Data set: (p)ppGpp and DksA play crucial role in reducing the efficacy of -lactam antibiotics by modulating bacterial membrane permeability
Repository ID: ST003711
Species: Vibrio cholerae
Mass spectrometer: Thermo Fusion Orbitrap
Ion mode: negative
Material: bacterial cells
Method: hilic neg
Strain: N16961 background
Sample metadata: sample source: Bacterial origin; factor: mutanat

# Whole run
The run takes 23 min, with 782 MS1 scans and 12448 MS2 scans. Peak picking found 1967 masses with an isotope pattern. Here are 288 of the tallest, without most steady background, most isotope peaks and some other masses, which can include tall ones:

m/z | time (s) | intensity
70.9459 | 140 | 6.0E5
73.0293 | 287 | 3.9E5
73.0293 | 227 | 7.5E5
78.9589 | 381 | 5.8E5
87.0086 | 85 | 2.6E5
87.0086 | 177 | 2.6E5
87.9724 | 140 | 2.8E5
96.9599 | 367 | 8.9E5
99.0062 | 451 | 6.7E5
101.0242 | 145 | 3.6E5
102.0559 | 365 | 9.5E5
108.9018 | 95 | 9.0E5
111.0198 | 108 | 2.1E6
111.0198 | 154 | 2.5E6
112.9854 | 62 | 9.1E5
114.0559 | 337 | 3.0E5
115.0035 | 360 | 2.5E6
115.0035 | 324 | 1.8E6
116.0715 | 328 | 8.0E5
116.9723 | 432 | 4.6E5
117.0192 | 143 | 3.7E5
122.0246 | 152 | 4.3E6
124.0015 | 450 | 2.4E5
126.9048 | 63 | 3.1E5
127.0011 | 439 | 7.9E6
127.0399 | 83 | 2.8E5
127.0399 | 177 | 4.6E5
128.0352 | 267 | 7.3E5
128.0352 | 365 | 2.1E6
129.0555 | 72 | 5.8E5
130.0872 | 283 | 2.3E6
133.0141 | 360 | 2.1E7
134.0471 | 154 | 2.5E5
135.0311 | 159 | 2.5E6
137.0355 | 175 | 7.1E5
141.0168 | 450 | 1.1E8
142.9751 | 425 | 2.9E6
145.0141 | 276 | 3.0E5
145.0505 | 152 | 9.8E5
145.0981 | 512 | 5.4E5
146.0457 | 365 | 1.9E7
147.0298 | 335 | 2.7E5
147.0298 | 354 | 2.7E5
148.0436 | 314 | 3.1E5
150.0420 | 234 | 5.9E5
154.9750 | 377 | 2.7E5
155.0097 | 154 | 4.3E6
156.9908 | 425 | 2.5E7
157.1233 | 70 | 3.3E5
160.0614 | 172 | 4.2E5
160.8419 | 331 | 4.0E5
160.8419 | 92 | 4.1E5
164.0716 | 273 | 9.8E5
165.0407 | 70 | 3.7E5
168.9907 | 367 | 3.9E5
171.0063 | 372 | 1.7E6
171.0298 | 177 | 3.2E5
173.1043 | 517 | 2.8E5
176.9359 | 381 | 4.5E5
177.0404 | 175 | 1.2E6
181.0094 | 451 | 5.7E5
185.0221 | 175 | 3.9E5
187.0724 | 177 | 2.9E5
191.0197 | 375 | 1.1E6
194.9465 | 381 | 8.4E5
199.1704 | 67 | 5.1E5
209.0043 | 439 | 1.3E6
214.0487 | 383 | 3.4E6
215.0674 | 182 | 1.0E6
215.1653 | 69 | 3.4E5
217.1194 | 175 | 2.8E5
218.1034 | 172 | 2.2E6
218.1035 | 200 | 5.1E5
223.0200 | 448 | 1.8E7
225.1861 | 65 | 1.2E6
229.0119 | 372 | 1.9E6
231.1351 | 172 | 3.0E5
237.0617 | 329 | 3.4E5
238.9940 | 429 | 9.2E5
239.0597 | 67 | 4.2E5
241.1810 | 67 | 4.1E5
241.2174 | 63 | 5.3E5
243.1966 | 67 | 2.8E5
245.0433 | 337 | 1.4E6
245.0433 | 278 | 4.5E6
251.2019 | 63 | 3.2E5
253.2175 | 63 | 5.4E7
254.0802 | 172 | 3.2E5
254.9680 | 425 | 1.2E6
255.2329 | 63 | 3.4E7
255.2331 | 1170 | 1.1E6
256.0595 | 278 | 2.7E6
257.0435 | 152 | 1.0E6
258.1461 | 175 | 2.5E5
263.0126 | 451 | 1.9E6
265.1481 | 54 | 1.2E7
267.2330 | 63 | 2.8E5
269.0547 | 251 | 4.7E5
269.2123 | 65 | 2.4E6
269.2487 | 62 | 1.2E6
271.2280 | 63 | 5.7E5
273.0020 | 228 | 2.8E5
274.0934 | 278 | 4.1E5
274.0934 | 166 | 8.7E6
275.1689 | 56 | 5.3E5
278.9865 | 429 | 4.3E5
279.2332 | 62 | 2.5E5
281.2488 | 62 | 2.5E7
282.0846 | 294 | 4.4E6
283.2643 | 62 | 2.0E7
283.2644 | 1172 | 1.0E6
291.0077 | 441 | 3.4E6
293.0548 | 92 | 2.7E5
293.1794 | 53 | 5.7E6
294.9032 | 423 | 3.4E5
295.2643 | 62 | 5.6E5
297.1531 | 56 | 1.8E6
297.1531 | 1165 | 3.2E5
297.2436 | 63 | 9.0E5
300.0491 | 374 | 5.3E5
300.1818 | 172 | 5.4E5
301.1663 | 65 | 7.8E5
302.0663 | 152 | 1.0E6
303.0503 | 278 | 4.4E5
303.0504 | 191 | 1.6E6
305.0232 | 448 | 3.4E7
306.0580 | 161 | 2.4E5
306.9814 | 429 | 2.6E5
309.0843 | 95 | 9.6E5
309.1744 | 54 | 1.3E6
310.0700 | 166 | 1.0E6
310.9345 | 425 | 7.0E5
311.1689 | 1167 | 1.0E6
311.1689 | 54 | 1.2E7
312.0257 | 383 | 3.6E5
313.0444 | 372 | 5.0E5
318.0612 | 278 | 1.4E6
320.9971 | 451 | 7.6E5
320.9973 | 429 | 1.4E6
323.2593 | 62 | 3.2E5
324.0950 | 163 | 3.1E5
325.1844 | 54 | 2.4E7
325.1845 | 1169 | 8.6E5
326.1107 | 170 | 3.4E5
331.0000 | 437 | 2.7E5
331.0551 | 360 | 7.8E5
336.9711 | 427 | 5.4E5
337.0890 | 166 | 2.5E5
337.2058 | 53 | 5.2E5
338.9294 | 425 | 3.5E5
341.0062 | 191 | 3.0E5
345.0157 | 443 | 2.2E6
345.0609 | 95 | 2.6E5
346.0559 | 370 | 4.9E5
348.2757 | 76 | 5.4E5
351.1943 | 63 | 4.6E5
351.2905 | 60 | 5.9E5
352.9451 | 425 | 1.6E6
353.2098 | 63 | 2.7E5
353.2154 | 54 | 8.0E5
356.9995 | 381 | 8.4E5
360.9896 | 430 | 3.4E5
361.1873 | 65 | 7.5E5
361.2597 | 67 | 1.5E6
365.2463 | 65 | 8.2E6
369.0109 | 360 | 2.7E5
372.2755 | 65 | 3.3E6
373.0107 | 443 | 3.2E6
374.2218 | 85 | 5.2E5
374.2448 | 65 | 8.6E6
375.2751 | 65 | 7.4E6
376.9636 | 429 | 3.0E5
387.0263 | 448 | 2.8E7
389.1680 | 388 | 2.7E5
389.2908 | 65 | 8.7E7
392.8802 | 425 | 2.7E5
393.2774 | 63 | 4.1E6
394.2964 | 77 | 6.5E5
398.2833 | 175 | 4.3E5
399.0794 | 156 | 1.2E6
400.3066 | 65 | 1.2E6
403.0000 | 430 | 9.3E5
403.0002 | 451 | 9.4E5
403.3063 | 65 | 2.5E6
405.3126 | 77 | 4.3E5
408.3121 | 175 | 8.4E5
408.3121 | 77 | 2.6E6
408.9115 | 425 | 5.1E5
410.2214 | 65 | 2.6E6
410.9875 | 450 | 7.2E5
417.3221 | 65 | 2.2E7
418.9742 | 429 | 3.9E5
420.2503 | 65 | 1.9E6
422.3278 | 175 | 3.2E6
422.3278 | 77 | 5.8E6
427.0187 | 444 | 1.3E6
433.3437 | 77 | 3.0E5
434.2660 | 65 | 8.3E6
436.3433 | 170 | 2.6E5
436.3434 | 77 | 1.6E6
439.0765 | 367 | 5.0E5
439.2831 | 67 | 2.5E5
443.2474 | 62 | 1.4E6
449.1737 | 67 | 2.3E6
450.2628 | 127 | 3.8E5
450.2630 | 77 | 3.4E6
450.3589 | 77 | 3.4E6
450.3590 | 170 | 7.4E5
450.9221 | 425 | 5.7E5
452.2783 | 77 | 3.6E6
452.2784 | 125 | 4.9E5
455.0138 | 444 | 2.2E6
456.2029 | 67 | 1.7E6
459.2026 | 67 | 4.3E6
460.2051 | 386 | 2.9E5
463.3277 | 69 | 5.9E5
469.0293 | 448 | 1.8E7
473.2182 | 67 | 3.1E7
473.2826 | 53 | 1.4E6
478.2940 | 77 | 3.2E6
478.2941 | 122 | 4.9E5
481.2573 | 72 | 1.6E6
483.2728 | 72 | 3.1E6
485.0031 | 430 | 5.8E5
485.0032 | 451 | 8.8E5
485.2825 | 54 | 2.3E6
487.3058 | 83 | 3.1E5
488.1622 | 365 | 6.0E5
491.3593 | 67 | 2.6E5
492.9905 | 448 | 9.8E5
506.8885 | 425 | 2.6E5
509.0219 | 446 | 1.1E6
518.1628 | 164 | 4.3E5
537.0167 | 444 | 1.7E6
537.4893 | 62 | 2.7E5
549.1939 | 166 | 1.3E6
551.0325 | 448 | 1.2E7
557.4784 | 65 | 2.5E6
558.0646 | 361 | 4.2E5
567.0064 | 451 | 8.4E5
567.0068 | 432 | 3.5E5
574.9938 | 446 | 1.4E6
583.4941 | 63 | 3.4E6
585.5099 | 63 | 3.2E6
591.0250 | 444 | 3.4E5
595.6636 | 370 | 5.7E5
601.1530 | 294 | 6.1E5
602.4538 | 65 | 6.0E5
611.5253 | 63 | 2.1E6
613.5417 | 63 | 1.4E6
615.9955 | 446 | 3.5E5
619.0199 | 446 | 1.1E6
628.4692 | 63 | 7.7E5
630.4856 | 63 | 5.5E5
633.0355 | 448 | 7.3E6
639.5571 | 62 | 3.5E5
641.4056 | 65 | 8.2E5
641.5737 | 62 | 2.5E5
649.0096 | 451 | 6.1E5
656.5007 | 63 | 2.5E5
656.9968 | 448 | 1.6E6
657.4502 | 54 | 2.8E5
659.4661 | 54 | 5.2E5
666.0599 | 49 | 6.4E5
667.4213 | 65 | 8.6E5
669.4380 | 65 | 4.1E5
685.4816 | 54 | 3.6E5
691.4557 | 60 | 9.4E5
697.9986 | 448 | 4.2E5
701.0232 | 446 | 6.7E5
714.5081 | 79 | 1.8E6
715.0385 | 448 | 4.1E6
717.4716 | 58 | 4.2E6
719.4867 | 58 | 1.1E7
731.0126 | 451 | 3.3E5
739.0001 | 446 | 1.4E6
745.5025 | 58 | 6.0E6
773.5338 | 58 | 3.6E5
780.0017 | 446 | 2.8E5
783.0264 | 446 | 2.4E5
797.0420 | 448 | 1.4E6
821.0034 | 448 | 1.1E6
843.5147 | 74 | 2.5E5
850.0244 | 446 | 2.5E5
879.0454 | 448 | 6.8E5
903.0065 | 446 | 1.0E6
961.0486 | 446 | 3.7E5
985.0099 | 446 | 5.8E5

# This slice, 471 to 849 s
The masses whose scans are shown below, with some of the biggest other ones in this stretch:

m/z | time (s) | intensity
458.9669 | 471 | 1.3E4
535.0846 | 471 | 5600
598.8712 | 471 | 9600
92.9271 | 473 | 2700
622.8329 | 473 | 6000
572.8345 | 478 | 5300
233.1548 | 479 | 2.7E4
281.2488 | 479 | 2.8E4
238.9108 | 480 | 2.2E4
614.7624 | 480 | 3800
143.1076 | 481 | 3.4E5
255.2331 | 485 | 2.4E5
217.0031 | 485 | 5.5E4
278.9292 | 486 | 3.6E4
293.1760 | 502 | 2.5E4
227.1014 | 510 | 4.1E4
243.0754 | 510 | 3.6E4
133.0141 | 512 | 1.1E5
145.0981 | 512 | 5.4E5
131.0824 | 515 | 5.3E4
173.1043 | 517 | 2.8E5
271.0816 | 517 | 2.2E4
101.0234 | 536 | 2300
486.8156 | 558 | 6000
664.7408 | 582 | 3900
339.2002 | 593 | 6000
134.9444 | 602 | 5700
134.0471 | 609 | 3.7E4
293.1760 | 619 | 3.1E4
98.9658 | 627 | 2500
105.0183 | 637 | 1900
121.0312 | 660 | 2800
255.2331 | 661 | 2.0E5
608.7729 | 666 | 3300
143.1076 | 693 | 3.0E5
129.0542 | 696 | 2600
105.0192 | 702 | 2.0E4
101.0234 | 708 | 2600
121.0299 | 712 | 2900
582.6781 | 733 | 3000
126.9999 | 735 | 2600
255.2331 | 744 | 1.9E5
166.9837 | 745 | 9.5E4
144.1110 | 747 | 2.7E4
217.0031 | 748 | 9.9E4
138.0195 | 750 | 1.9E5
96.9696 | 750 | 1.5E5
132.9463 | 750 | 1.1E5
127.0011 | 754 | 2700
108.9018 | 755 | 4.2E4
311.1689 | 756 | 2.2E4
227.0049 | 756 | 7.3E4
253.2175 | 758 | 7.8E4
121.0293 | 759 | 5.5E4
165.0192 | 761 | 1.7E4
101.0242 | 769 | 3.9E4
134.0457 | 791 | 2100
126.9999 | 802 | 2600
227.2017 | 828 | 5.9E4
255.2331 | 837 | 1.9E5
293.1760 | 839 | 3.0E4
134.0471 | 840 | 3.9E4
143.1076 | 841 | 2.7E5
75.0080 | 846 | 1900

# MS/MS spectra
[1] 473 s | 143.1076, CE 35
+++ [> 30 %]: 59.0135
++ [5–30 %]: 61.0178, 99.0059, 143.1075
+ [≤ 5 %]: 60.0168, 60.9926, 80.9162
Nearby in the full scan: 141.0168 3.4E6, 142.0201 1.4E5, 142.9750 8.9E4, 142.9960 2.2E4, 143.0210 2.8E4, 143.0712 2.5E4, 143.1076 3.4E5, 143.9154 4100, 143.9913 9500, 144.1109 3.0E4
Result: C8H15O2-; most likely C8H16O2 as [M-H]-. No structure assigned. A better scan would help confirm this. Estimated probability 0.74.
Annotated peaks:
- m/z 59.0135 C2H3O2- loss of C6H12
- m/z 143.1075 precursor
Chance of each structure for C8H16O2 [M-H]-:
- octanoate, CCCCCCCC(=O)O (27%)
- Hexyl acetate, CCCCCCOC(C)=O (3%)
- none of these (70%)

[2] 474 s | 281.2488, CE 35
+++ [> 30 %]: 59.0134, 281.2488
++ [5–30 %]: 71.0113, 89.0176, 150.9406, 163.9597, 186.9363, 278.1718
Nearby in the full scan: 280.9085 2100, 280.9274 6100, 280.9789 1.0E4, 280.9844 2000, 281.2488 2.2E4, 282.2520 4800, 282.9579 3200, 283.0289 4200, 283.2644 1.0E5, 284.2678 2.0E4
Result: Tentative composition C18H33O2-.

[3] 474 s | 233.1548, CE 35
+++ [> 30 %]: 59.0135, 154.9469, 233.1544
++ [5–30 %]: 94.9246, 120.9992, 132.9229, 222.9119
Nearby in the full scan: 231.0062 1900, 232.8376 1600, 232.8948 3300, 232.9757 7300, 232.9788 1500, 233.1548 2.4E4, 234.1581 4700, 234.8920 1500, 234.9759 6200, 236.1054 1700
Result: Composition C15H21O2-; not identified further. A better scan would help confirm this.

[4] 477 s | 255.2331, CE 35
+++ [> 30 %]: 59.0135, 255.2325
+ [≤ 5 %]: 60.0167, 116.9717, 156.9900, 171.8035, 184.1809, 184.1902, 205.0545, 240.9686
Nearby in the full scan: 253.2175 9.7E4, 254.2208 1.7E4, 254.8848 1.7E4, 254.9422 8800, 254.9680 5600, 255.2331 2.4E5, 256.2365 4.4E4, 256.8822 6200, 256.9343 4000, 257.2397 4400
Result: Composition C16H31O2-; not identified further. A better scan would help confirm this. Estimated probability 0.98.
Annotated peaks:
- m/z 59.0135 C2H3O2-
- m/z 255.2325 precursor
Chance of each structure for C16H32O2 [M-H]-:
- Tetradecyl acetate, CCCCCCCCCCCCCCOC(C)=O (13%)
- tetradecan-2-yl acetate, CCCCCCCCCCCCC(C)OC(C)=O (5%)
- tetradecan-6-yl acetate, CCCCCCCCC(CCCCC)OC(C)=O (3%)
- tetradecan-7-yl acetate, CCCCCCCC(CCCCCC)OC(C)=O (3%)
- none of these (76%)

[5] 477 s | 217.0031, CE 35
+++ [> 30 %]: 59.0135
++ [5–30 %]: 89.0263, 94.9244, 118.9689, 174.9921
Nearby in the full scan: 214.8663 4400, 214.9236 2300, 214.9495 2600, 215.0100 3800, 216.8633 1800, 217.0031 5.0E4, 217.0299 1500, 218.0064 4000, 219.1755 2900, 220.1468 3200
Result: Precursor loses C2H2O to 174.9921. Ranked ion formulas (unconfirmed): C4H11O6P2-, score 0.11.

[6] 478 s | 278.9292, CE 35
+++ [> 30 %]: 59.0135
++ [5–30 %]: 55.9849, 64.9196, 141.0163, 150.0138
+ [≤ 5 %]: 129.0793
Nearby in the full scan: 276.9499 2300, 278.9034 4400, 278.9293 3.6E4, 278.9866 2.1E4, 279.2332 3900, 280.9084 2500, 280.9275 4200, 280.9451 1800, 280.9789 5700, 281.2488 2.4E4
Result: Probably not a sample metabolite as such: salt cluster ion, C4H6O8ClNaK-. Estimated probability 0.97.

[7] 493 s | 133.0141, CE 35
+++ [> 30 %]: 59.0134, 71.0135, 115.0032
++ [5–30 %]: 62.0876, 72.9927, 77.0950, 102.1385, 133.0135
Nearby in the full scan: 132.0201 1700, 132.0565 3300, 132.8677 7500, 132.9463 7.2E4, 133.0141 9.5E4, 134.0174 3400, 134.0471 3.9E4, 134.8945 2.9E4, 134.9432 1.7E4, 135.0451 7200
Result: Composition C4H5O5-; not identified further. Estimated probability 1.00.
Annotated peaks:
- m/z 59.0134 C2H3O2- loss of C2H2O3
- m/z 71.0135 C3H3O2- loss of CH2O3
- m/z 72.9927 C2HO3- loss of C2H4O2
- m/z 115.0032 C4H3O4- loss of H2O
- m/z 133.0135 precursor

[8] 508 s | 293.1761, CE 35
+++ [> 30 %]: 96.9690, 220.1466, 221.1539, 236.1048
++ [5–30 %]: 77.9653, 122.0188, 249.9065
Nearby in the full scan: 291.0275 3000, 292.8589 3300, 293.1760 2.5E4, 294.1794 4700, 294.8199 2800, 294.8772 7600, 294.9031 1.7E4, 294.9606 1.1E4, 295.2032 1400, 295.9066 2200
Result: Composition C17H25O4-; not identified further. Estimated probability 1.00.
Annotated peaks:
- m/z 220.1466 C14H20O2-•
- m/z 221.1539 C14H21O2- loss of C3H4O2
- m/z 236.1048 C13H16O4-•

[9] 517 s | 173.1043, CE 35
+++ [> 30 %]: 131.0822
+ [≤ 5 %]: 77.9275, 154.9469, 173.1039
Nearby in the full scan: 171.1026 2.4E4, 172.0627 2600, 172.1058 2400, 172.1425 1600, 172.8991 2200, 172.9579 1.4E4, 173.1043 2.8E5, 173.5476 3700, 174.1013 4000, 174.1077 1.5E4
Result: C6H14N4O2, seen as [M-H]-; assigned to Arginine, NC(N)=NCCCC(N)C(=O)O. Estimated probability 0.92. Likely class: Carboxylic acids and derivatives.
Annotated peaks:
- m/z 131.0822 C5H11N2O2- loss of CH2N2
- m/z 173.1039 precursor
Chance of each structure for C6H14N4O2 [M-H]-:
- Arginine, NC(N)=NCCCC(N)C(=O)O (92%)
- none of these (8%)

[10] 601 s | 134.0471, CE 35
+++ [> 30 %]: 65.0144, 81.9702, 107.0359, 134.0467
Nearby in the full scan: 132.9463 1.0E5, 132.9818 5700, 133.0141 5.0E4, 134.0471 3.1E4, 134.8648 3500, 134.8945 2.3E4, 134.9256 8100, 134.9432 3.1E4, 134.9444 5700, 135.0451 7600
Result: Composition C5H4N5-; not identified further. Estimated probability 1.00.
Annotated peaks:
- m/z 65.0144 C3HN2- loss of C2H3N3
- m/z 107.0359 C4H3N4- loss of HCN
- m/z 134.0467 precursor

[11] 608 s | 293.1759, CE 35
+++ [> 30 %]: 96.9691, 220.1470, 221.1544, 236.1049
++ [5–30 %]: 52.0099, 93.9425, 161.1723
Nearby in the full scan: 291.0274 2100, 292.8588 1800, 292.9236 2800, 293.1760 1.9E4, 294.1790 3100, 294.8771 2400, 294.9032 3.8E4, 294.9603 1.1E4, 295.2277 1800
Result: Composition C17H25O4-; not identified further. Estimated probability 1.00.
Annotated peaks:
- m/z 220.1470 C14H20O2-•
- m/z 221.1544 C14H21O2- loss of C3H4O2
- m/z 236.1049 C13H16O4-•

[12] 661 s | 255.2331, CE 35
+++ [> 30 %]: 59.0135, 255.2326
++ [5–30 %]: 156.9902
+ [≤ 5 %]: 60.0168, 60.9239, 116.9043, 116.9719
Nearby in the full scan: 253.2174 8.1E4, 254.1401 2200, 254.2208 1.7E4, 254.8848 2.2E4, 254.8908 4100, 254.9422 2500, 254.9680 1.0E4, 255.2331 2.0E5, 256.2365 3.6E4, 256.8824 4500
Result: C16H31O2-; most likely C16H32O2 as [M-H]-. No structure assigned. Estimated probability 0.94.
Annotated peaks:
- m/z 59.0135 C2H3O2-
- m/z 255.2326 precursor

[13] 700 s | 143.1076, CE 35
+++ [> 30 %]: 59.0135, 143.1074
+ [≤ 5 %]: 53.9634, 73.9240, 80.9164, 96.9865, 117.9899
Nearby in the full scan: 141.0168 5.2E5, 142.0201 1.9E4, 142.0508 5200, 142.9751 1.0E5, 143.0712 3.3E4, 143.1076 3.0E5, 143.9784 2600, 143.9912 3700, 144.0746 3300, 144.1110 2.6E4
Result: C8H15O2-; most likely C8H16O2 as [M-H]-. No structure assigned. Estimated probability 0.95.
Annotated peaks:
- m/z 59.0135 C2H3O2- loss of C6H12
- m/z 143.1074 precursor
Chance of each structure for C8H16O2 [M-H]-:
- Hexyl acetate, CCCCCCOC(C)=O (25%)
- none of these (75%)

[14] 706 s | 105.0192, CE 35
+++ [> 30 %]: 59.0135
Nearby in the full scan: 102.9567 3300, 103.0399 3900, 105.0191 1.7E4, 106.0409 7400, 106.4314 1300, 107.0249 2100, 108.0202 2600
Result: Composition C3H5O4-; not identified further. Estimated probability 0.96.
Annotated peaks:
- m/z 59.0135 C2H3O2- loss of CH2O2

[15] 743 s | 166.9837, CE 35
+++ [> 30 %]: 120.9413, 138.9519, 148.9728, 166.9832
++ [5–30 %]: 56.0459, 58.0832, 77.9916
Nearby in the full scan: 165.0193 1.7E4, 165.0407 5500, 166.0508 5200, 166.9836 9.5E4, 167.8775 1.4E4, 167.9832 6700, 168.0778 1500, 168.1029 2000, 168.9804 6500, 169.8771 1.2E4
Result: Reads as inorganic or metal-containing ion. Estimated probability 0.80.

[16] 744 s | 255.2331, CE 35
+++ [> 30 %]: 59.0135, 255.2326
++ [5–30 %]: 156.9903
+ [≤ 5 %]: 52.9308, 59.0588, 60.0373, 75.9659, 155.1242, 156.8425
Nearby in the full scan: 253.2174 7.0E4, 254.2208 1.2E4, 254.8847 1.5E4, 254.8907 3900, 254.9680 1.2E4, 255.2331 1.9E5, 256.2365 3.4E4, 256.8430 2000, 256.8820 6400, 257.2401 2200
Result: C16H31O2-; most likely C16H32O2 as [M-H]-. No structure assigned. Estimated probability 0.88.
Annotated peaks:
- m/z 59.0135 C2H3O2-
- m/z 255.2326 precursor
Chance of each structure for C16H32O2 [M-H]-:
- Tetradecyl acetate, CCCCCCCCCCCCCCOC(C)=O (15%)
- tetradecan-2-yl acetate, CCCCCCCCCCCCC(C)OC(C)=O (3%)
- tetradecan-5-yl acetate, CCCCCCCCCC(CCCC)OC(C)=O (3%)
- none of these (79%)

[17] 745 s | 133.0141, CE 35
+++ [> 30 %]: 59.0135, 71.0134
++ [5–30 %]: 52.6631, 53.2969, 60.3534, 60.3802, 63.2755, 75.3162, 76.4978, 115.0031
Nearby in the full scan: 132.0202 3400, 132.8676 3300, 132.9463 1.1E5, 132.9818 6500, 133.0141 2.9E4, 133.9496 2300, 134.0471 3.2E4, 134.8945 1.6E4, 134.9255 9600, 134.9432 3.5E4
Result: Composition C4H5O5-; not identified further. Estimated probability 1.00. The spectrum may be mixed.
Annotated peaks:
- m/z 59.0135 C2H3O2- loss of C2H2O3
- m/z 71.0134 C3H3O2- loss of CH2O3
- m/z 115.0031 C4H3O4- loss of H2O

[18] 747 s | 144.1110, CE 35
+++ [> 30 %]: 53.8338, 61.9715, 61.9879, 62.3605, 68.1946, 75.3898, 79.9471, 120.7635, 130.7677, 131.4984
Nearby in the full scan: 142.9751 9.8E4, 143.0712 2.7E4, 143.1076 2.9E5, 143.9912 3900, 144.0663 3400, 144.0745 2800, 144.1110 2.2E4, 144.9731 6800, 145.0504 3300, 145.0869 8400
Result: Tentative composition C8H15O2-. The selected precursor is its M+1 isotope peak.

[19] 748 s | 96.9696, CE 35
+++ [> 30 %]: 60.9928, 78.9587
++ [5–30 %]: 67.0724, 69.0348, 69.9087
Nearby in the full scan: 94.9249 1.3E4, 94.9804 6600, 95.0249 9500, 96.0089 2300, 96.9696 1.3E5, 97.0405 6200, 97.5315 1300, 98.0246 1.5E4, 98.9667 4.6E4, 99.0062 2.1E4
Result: Composition CH2ClO3-; not identified further. A better scan would help confirm this. Estimated probability 0.90.
Annotated peaks:
- m/z 60.9928 CHO3- loss of HCl
- m/z 78.9587 CClO2- loss of H2O

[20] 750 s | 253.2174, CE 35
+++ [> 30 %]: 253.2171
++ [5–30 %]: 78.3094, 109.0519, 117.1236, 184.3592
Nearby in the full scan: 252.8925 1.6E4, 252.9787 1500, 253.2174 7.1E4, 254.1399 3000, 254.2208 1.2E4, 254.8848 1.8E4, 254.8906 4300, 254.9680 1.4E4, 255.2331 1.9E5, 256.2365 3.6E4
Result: Tentative composition C16H29O2-. A better scan would help confirm this.

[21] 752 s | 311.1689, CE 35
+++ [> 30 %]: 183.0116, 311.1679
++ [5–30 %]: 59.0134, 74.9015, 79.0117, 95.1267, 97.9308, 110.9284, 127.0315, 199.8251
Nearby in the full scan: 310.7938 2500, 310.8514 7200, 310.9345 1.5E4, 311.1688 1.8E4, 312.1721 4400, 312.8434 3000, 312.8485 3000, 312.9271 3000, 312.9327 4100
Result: Tentative composition C17H27O3S-. A better scan would help confirm this. The spectrum may be mixed.

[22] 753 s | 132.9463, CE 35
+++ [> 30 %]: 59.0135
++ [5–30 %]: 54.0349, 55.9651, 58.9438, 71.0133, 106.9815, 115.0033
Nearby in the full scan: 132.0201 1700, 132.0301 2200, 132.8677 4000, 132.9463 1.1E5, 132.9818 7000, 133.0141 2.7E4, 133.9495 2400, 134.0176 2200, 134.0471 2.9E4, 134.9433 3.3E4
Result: Unknown.

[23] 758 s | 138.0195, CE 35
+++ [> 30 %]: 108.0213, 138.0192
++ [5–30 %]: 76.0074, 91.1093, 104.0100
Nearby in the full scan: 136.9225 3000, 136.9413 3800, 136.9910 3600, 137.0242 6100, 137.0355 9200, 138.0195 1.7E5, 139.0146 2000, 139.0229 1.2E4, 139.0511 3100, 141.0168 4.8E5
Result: C6H4NO3-; most likely C6H5NO3 as [M-H]-. No structure assigned.

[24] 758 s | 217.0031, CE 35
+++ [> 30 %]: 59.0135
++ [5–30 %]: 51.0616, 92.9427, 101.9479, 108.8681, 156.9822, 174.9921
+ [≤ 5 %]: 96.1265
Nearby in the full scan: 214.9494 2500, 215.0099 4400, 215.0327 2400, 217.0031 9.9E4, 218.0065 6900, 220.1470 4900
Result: Precursor loses C2H2O to 174.9921. Ranked ion formulas (unconfirmed): C4H11O6P2-, score 0.25; C5H5N4O4S-, score 0.11.

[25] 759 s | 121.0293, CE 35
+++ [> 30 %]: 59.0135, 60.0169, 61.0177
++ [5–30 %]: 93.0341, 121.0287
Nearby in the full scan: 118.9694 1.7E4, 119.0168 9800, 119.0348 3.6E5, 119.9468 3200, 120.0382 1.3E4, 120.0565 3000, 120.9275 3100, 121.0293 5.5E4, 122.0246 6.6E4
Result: C7H5O2-; most likely C7H6O2 as [M-H]-. No structure assigned.

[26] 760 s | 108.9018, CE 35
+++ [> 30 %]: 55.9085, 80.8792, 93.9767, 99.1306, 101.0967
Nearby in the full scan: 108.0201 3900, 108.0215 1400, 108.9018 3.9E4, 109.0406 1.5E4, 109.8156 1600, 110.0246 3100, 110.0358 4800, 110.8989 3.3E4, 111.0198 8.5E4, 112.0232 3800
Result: Reads as inorganic or metal-containing ion. Estimated probability 0.65.

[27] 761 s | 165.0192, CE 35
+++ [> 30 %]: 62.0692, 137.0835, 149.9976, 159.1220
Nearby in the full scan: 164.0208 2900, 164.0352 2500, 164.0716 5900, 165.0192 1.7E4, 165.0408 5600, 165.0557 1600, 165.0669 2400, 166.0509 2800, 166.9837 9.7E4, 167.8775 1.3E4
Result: Tentative composition C8H5O4-. Some main peaks are unassigned, so the spectrum may be mixed.

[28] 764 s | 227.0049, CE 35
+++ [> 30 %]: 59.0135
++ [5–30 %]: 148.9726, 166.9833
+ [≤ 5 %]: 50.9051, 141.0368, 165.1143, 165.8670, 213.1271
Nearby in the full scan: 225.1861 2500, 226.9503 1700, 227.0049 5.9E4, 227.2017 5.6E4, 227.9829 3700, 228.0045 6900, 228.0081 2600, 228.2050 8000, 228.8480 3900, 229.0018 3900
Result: Precursor loses C2H4O2 to 166.9833. Ranked ion formulas (unconfirmed): C6H11O5S2-, score 0.14.

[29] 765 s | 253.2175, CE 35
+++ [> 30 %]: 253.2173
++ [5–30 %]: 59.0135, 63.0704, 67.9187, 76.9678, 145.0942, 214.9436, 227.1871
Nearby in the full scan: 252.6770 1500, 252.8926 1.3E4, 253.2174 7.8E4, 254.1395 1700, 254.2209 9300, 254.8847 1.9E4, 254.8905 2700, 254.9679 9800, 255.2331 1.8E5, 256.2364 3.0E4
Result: Tentative composition C16H29O2-.

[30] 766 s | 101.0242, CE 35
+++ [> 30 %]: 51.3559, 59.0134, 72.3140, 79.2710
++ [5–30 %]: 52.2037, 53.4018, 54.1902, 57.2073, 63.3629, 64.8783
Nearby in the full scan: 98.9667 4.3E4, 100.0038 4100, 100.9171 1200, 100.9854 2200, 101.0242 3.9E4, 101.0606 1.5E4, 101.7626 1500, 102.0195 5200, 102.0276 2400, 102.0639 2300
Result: Composition C4H5O3-; not identified further. A better scan would help confirm this. Some main peaks are unassigned, so the spectrum may be mixed.

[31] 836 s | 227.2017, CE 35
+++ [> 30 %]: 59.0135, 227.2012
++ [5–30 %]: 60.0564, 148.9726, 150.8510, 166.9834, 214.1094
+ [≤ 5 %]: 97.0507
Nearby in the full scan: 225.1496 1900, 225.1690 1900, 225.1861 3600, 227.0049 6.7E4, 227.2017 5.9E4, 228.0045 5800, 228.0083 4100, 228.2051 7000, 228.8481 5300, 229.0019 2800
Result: C14H27O2-; most likely C14H28O2 as [M-H]-. No structure assigned. Estimated probability 0.93.
Annotated peaks:
- m/z 59.0135 C2H3O2-
- m/z 227.2012 precursor
Chance of each structure for C14H28O2 [M-H]-:
- Dodecyl acetate, CCCCCCCCCCCCOC(C)=O (11%)
- Myristic acid, CCCCCCCCCCCCCC(=O)O (10%)
- none of these (79%)

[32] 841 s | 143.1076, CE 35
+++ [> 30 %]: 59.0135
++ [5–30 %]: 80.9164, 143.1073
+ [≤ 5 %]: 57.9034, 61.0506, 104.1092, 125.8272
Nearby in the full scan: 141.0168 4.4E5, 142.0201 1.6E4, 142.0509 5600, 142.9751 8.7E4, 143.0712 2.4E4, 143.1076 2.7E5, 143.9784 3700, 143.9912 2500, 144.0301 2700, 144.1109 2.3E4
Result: C8H15O2-; most likely C8H16O2 as [M-H]-. No structure assigned. Estimated probability 0.95.
Annotated peaks:
- m/z 59.0135 C2H3O2- loss of C6H12
- m/z 143.1073 precursor
Chance of each structure for C8H16O2 [M-H]-:
- Hexyl acetate, CCCCCCOC(C)=O (25%)
- none of these (75%)

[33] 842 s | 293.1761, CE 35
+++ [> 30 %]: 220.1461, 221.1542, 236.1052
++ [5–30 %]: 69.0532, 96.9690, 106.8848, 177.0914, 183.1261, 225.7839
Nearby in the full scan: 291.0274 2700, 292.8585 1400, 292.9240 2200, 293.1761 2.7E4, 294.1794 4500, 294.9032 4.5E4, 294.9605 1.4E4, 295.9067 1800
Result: Composition C17H25O4-; not identified further. Estimated probability 1.00.
Annotated peaks:
- m/z 177.0914 C11H13O2-
- m/z 220.1461 C14H20O2-•
- m/z 221.1542 C14H21O2- loss of C3H4O2
- m/z 236.1052 C13H16O4-•

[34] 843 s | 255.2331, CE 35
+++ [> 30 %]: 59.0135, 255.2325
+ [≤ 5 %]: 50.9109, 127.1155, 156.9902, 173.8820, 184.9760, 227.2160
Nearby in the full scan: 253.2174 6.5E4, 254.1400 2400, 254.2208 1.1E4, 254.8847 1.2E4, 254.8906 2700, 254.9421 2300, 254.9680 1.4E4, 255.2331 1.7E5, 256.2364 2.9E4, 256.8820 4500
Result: Composition C16H31O2-; not identified further. Estimated probability 0.96.
Annotated peaks:
- m/z 59.0135 C2H3O2-
- m/z 255.2325 precursor

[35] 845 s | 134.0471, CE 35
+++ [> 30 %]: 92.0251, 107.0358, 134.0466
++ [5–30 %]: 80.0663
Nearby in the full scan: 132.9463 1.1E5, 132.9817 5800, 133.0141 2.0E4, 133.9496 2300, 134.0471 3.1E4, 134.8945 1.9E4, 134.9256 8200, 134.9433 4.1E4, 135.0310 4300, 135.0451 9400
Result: Composition C5H4N5-; not identified further. Estimated probability 1.00.
Annotated peaks:
- m/z 92.0251 C4H2N3- loss of CH2N2
- m/z 107.0358 C4H3N4- loss of HCN
- m/z 134.0466 precursor

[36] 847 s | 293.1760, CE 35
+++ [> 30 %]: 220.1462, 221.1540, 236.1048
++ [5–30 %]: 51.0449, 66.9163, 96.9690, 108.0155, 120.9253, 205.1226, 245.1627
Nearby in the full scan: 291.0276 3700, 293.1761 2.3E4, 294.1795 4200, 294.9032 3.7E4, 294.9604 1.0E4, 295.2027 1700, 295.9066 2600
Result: Composition C17H25O4-; not identified further. Estimated probability 1.00.
Annotated peaks:
- m/z 205.1226 C13H17O2- loss of C4H8O2
- m/z 220.1462 C14H20O2-•
- m/z 221.1540 C14H21O2- loss of C3H4O2
- m/z 236.1048 C13H16O4-•

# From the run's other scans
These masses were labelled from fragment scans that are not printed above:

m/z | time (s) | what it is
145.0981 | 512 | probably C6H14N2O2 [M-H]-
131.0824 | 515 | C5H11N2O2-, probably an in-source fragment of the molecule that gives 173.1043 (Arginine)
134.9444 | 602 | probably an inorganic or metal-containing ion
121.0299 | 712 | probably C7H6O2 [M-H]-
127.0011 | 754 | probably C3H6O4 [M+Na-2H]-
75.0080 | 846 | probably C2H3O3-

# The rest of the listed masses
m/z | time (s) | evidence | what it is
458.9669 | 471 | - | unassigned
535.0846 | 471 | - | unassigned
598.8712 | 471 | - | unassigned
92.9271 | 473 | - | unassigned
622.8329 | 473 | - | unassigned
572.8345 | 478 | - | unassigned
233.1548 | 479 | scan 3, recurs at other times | probably C15H21O2- (perhaps background, or a peak's tail)
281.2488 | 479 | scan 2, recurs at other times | tentatively C18H33O2- (perhaps background, or a peak's tail)
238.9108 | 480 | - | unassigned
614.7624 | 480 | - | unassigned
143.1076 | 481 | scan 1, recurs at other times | probably C8H16O2 [M-H]- (perhaps background, or a peak's tail)
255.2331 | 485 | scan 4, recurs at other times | probably C16H31O2- (perhaps background, or a peak's tail)
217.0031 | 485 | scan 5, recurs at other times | unassigned (perhaps background, or a peak's tail)
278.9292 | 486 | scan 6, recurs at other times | probably a salt cluster ion (perhaps background, or a peak's tail)
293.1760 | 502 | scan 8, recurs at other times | C17H25O4- (perhaps background, or a peak's tail)
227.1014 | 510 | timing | probably [M-H+CH3COONa]- of the molecule that gives 145.0981 (C6H14N2O2)
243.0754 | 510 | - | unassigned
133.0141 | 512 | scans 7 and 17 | C4H5O5-
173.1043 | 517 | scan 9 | Arginine, C6H14N4O2 [M-H]-
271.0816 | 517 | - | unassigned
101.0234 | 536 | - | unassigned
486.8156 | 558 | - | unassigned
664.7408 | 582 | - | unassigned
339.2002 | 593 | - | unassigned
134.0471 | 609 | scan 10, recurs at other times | C5H4N5- (perhaps background, or a peak's tail)
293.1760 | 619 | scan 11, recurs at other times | C17H25O4- (perhaps background, or a peak's tail)
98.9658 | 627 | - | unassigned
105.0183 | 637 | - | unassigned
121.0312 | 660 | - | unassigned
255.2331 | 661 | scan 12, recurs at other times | probably C16H32O2 [M-H]- (perhaps background, or a peak's tail)
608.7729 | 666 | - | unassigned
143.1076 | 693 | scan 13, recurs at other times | probably C8H16O2 [M-H]- (perhaps background, or a peak's tail)
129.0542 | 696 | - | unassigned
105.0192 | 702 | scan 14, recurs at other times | C3H5O4- (perhaps background, or a peak's tail)
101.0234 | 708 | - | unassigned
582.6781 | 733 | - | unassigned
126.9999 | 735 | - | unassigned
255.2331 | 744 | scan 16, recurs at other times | probably C16H32O2 [M-H]- (perhaps background, or a peak's tail)
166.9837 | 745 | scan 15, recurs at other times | probably an inorganic or metal-containing ion (perhaps background, or a peak's tail)
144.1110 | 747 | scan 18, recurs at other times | perhaps an isotope peak of C8H15O2- (perhaps background, or a peak's tail)
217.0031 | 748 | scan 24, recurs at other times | unassigned (perhaps background, or a peak's tail)
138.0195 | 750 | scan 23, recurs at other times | probably C6H5NO3 [M-H]- (perhaps background, or a peak's tail)
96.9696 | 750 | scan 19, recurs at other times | probably CH2ClO3- (perhaps background, or a peak's tail)
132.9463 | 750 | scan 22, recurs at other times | unassigned (perhaps background, or a peak's tail)
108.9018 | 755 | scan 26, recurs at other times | probably an inorganic or metal-containing ion (perhaps background, or a peak's tail)
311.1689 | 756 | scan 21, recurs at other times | tentatively C17H27O3S- (the spectrum may be mixed) (perhaps background, or a peak's tail)
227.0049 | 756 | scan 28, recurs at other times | unassigned (perhaps background, or a peak's tail)
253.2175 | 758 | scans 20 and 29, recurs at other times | tentatively C16H29O2- (perhaps background, or a peak's tail)
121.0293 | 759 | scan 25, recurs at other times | probably C7H6O2 [M-H]- (perhaps background, or a peak's tail)
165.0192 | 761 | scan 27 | tentatively C8H5O4- (the spectrum may be mixed)
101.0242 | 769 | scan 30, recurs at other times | probably C4H5O3- (the spectrum may be mixed) (perhaps background, or a peak's tail)
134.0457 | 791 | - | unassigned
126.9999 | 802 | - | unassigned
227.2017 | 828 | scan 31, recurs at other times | probably C14H28O2 [M-H]- (perhaps background, or a peak's tail)
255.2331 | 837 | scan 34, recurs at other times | C16H31O2- (perhaps background, or a peak's tail)
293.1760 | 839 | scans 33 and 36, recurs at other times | C17H25O4- (perhaps background, or a peak's tail)
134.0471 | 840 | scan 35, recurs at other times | C5H4N5- (perhaps background, or a peak's tail)
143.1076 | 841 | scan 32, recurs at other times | probably C8H16O2 [M-H]- (perhaps background, or a peak's tail)

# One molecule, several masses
- At 512 s, 2 masses probably come from one molecule, C6H14N2O2: 145.0981 [M-H]- and 227.1014 [M-H+CH3COONa]-.
- At 517 s, 2 masses probably come from one molecule, Arginine (C6H14N4O2): 173.1043 [M-H]- and 131.0824 fragment.